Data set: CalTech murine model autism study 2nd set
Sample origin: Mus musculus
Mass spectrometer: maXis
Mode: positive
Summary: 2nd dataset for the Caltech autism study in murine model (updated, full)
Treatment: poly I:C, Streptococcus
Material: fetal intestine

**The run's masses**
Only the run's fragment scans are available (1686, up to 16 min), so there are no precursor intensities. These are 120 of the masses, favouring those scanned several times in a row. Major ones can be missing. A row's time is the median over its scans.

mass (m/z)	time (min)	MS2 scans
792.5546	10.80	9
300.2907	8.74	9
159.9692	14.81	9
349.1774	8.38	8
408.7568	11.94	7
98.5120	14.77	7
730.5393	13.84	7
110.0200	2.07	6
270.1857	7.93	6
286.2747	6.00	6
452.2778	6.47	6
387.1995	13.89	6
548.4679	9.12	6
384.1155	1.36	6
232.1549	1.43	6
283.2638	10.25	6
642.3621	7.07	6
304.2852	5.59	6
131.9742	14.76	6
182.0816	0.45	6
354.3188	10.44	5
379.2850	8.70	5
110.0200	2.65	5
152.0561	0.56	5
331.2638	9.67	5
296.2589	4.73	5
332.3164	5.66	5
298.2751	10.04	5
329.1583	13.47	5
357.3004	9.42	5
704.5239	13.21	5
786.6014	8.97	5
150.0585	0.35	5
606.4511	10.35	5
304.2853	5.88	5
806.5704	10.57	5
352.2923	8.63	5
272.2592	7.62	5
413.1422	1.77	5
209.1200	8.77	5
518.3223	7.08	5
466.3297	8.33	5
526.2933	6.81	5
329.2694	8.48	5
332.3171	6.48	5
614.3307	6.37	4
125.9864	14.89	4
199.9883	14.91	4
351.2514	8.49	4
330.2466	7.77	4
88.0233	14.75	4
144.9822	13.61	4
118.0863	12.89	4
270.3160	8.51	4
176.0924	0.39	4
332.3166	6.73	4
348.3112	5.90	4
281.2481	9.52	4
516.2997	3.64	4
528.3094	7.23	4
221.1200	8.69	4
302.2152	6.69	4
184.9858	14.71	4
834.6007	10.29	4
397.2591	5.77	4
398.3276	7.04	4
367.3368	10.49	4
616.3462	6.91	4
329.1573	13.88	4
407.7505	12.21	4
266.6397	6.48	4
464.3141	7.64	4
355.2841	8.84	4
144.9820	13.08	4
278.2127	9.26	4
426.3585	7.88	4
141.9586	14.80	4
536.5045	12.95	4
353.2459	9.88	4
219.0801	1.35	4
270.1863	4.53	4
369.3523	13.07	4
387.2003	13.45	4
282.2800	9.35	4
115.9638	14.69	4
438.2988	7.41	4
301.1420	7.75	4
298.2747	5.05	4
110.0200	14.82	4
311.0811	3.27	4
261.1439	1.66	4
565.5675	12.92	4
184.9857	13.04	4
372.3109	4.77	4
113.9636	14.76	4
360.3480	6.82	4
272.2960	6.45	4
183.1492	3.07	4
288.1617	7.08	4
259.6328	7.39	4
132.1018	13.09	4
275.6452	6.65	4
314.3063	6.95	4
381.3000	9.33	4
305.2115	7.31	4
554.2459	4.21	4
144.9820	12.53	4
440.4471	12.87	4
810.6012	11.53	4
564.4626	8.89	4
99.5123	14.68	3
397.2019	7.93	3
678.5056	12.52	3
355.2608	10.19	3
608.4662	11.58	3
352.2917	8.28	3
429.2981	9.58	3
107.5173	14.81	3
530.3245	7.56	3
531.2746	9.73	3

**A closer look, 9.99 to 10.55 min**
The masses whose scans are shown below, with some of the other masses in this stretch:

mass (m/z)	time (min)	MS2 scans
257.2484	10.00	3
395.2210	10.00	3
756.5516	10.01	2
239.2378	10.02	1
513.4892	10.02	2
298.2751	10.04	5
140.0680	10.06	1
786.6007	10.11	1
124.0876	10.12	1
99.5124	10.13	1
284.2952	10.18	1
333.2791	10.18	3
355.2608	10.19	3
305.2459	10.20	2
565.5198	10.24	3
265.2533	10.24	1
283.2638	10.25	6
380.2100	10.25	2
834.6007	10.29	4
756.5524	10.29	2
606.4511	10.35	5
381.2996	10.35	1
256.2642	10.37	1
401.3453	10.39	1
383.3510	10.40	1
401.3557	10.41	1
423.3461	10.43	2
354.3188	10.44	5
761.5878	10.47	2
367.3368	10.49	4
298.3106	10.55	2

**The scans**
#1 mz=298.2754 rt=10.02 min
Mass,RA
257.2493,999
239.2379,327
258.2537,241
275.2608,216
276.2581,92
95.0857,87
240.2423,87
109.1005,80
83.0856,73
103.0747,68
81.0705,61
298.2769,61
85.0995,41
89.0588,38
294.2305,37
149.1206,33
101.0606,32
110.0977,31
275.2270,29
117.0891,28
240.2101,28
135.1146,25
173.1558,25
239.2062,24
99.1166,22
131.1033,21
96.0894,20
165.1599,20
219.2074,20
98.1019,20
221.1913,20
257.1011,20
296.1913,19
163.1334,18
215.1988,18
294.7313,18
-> Composition C18H36NO2+; not identified further. This scan alone may not settle the call.

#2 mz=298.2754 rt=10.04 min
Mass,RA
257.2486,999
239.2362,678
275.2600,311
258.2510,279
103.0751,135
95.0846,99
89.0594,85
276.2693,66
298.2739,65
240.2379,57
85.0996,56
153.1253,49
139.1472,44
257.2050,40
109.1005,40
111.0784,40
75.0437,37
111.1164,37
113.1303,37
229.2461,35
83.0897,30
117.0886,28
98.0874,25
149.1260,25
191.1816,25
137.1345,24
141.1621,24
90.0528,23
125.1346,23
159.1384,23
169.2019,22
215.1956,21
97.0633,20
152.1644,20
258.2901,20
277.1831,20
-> Composition C18H36NO2+; not identified further.

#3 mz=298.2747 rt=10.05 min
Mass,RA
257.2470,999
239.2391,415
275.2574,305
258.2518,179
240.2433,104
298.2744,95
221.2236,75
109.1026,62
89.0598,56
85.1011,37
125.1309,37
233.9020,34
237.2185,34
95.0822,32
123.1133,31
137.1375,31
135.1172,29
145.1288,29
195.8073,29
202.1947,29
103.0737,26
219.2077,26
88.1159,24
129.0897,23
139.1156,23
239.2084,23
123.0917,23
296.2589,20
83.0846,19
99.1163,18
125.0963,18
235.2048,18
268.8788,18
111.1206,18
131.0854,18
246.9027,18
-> Composition C18H36NO2+; not identified further. This scan alone may not settle the call.

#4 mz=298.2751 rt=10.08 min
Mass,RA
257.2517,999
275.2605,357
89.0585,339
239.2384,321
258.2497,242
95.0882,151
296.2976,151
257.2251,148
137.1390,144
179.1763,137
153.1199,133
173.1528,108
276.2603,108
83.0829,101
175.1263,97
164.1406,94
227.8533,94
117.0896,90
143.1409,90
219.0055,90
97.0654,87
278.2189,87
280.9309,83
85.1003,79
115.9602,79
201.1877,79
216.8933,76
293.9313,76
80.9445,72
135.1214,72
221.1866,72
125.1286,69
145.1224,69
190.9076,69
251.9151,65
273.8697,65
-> Tentative composition C18H36NO2+. This scan alone may not settle the call. Much of the strong signal is not assigned to this ion.

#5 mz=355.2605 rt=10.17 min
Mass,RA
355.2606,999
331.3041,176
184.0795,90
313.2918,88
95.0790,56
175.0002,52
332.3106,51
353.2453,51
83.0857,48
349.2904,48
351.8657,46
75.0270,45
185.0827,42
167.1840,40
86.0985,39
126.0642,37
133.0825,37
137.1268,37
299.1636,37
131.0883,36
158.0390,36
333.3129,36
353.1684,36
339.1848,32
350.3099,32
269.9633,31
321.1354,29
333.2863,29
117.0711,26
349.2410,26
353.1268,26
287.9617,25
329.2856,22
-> Composition C22H36NaO2+; not identified further. This ion alone may not settle the call.

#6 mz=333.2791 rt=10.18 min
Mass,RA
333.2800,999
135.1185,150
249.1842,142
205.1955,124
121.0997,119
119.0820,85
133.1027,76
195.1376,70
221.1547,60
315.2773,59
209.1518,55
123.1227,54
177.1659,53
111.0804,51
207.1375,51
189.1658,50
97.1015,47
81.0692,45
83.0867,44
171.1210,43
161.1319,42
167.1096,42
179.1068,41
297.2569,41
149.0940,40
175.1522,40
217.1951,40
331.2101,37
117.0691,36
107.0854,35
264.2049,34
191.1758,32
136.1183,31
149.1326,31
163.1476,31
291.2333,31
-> Composition C22H37O2+; not identified further.

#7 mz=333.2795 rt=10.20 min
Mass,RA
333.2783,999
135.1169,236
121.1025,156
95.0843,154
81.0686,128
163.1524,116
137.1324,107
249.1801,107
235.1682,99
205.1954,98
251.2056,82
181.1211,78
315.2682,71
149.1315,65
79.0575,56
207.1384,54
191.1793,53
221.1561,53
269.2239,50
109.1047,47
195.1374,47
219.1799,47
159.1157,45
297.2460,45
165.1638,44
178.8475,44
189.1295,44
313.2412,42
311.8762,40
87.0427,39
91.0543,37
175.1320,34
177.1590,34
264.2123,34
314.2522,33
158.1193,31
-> Tentatively the lipid FA 22:4 (C22H36O2, [M+H]+).

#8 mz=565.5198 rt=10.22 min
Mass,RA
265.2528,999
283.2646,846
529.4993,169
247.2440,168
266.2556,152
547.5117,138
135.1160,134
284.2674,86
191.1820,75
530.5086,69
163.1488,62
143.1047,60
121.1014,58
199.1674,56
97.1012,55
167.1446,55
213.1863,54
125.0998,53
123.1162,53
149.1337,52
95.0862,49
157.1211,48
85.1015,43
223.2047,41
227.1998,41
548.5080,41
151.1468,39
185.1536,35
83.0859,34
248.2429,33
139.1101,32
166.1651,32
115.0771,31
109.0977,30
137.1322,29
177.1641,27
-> Composition C36H69O4+; not identified further. This scan alone may not settle the call.

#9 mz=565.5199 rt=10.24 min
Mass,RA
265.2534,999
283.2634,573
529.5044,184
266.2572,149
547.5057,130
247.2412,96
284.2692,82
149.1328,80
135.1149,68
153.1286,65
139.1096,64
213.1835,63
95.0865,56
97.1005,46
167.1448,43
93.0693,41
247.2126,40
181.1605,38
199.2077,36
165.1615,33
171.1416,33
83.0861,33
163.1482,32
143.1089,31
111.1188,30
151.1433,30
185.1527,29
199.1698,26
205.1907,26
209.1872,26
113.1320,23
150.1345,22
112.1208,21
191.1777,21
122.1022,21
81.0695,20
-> Composition C36H69O4+; not identified further. This scan alone may not settle the call.
Fragment ions: 93.0693 C7H9+ | 95.0865 C7H11+ | 97.1005 C7H13+ | 149.1328 C11H17+ | 247.2412 C18H31+ | 265.2534 C18H33O+ | 283.2634 C18H35O2+

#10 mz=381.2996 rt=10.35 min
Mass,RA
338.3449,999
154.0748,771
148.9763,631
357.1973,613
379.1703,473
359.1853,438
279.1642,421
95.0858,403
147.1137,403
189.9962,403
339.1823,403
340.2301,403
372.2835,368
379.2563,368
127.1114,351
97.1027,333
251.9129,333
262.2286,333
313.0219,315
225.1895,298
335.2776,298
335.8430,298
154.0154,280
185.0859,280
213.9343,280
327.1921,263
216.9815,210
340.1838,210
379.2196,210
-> Fragments with one fitting formula: 127.1114 C8H15O+, 95.0858 C7H11+. No formula scored well. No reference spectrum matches.

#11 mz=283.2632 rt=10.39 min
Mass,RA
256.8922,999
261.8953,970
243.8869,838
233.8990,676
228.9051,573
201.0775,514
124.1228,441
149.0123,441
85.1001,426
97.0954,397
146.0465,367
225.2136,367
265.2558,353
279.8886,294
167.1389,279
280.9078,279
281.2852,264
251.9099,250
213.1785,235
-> Composition C18H35O2+; not identified further. This scan alone may not settle the call. Much of the strong signal is not assigned to this ion.

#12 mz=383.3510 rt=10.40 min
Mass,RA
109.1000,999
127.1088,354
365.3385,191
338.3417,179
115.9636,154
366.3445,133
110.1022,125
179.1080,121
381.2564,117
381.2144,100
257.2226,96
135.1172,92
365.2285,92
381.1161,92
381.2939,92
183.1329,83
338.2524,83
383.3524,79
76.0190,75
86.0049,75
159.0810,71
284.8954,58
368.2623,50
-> Tentative composition C24H47O3+. This scan alone may not settle the call.

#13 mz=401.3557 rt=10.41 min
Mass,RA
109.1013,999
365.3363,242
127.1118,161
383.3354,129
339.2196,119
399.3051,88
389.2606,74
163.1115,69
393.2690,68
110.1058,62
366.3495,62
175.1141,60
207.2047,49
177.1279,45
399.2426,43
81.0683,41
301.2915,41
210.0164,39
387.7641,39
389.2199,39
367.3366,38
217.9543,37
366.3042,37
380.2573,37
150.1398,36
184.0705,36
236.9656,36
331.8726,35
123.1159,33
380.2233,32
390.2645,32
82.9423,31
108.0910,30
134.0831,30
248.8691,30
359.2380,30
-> Fragments with one fitting formula: 163.1115 C11H15O+, 127.1118 C8H15O+, 109.1013 C8H13+. No formula scored well. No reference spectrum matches.

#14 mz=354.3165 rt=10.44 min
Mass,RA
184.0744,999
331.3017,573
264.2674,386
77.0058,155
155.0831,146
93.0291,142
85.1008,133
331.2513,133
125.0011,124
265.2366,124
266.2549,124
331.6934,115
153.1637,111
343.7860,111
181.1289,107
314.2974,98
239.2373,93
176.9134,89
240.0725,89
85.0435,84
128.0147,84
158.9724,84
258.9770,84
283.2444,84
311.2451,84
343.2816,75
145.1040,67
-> Fragments with one fitting formula: 153.1637 C11H21+, 85.1008 C6H13+. No formula scored well. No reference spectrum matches.

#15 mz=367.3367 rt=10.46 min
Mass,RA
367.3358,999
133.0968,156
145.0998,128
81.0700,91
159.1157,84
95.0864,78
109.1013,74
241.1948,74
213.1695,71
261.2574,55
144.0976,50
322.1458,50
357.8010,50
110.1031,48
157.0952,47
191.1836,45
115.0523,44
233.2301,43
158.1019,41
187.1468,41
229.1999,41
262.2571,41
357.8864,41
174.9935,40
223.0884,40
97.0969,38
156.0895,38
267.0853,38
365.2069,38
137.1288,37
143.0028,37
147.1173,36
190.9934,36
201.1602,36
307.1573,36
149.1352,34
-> Tentative composition C27H43+.

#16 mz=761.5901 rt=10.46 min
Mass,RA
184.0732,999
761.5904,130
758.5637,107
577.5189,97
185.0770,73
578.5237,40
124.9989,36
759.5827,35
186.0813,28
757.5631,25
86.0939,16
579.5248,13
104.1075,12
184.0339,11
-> Probably PC 34:1, C42H82NO8P, as [M+H]+. The selected precursor is its M+1 isotope peak.

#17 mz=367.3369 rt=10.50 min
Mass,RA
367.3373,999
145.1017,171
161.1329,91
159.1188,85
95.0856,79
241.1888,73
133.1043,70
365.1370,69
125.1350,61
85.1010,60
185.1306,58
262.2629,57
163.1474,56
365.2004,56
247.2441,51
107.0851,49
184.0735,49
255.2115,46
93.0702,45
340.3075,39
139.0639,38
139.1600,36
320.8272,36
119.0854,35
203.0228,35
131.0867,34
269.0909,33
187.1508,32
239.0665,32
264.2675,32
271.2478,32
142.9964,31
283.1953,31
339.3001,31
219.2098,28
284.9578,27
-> Composition C27H43+; not identified further. This scan alone may not settle the call.

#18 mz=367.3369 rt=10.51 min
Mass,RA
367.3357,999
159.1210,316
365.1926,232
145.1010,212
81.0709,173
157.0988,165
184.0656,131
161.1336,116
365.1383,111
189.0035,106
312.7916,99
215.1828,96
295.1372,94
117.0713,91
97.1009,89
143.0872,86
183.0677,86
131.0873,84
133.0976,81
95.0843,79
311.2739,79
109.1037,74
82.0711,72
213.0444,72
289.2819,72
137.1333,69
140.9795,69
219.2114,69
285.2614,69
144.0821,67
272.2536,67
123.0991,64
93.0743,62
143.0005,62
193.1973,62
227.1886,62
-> Composition C27H43+; not identified further. This scan alone may not settle the call.

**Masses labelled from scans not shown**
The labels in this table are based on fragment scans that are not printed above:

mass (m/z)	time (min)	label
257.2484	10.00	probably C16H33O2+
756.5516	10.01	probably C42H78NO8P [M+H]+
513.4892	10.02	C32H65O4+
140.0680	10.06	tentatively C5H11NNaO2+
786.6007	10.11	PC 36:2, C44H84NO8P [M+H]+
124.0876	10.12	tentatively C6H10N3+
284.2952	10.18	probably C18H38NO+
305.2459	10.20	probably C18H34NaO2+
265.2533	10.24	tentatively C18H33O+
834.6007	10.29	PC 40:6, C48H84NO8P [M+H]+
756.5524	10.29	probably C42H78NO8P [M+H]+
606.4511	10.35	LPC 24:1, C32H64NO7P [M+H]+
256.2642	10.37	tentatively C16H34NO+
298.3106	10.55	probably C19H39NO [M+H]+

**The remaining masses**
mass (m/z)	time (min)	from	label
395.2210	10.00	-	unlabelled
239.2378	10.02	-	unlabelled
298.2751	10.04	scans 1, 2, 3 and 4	probably C18H36NO2+
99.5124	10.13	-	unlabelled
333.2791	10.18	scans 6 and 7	tentatively FA 22:4, C22H36O2 [M+H]+
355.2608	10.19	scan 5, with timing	probably [M+Na]+ of the molecule that gives 333.2791 (tentatively FA 22:4)
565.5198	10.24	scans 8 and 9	probably C36H69O4+
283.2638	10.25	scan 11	probably C18H35O2+ (the spectrum may be mixed)
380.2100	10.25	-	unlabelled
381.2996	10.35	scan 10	unlabelled
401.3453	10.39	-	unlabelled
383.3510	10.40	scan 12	tentatively C24H47O3+
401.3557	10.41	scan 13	unlabelled
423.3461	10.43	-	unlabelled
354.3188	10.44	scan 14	unlabelled
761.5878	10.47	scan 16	perhaps an isotope peak of C42H83NO8P+
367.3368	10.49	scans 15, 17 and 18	tentatively C27H43+

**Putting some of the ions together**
- At 10.18 min, 2 masses probably come from one molecule, tentatively FA 22:4 (C22H36O2): 333.2791 [M+H]+ and 355.2608 [M+Na]+.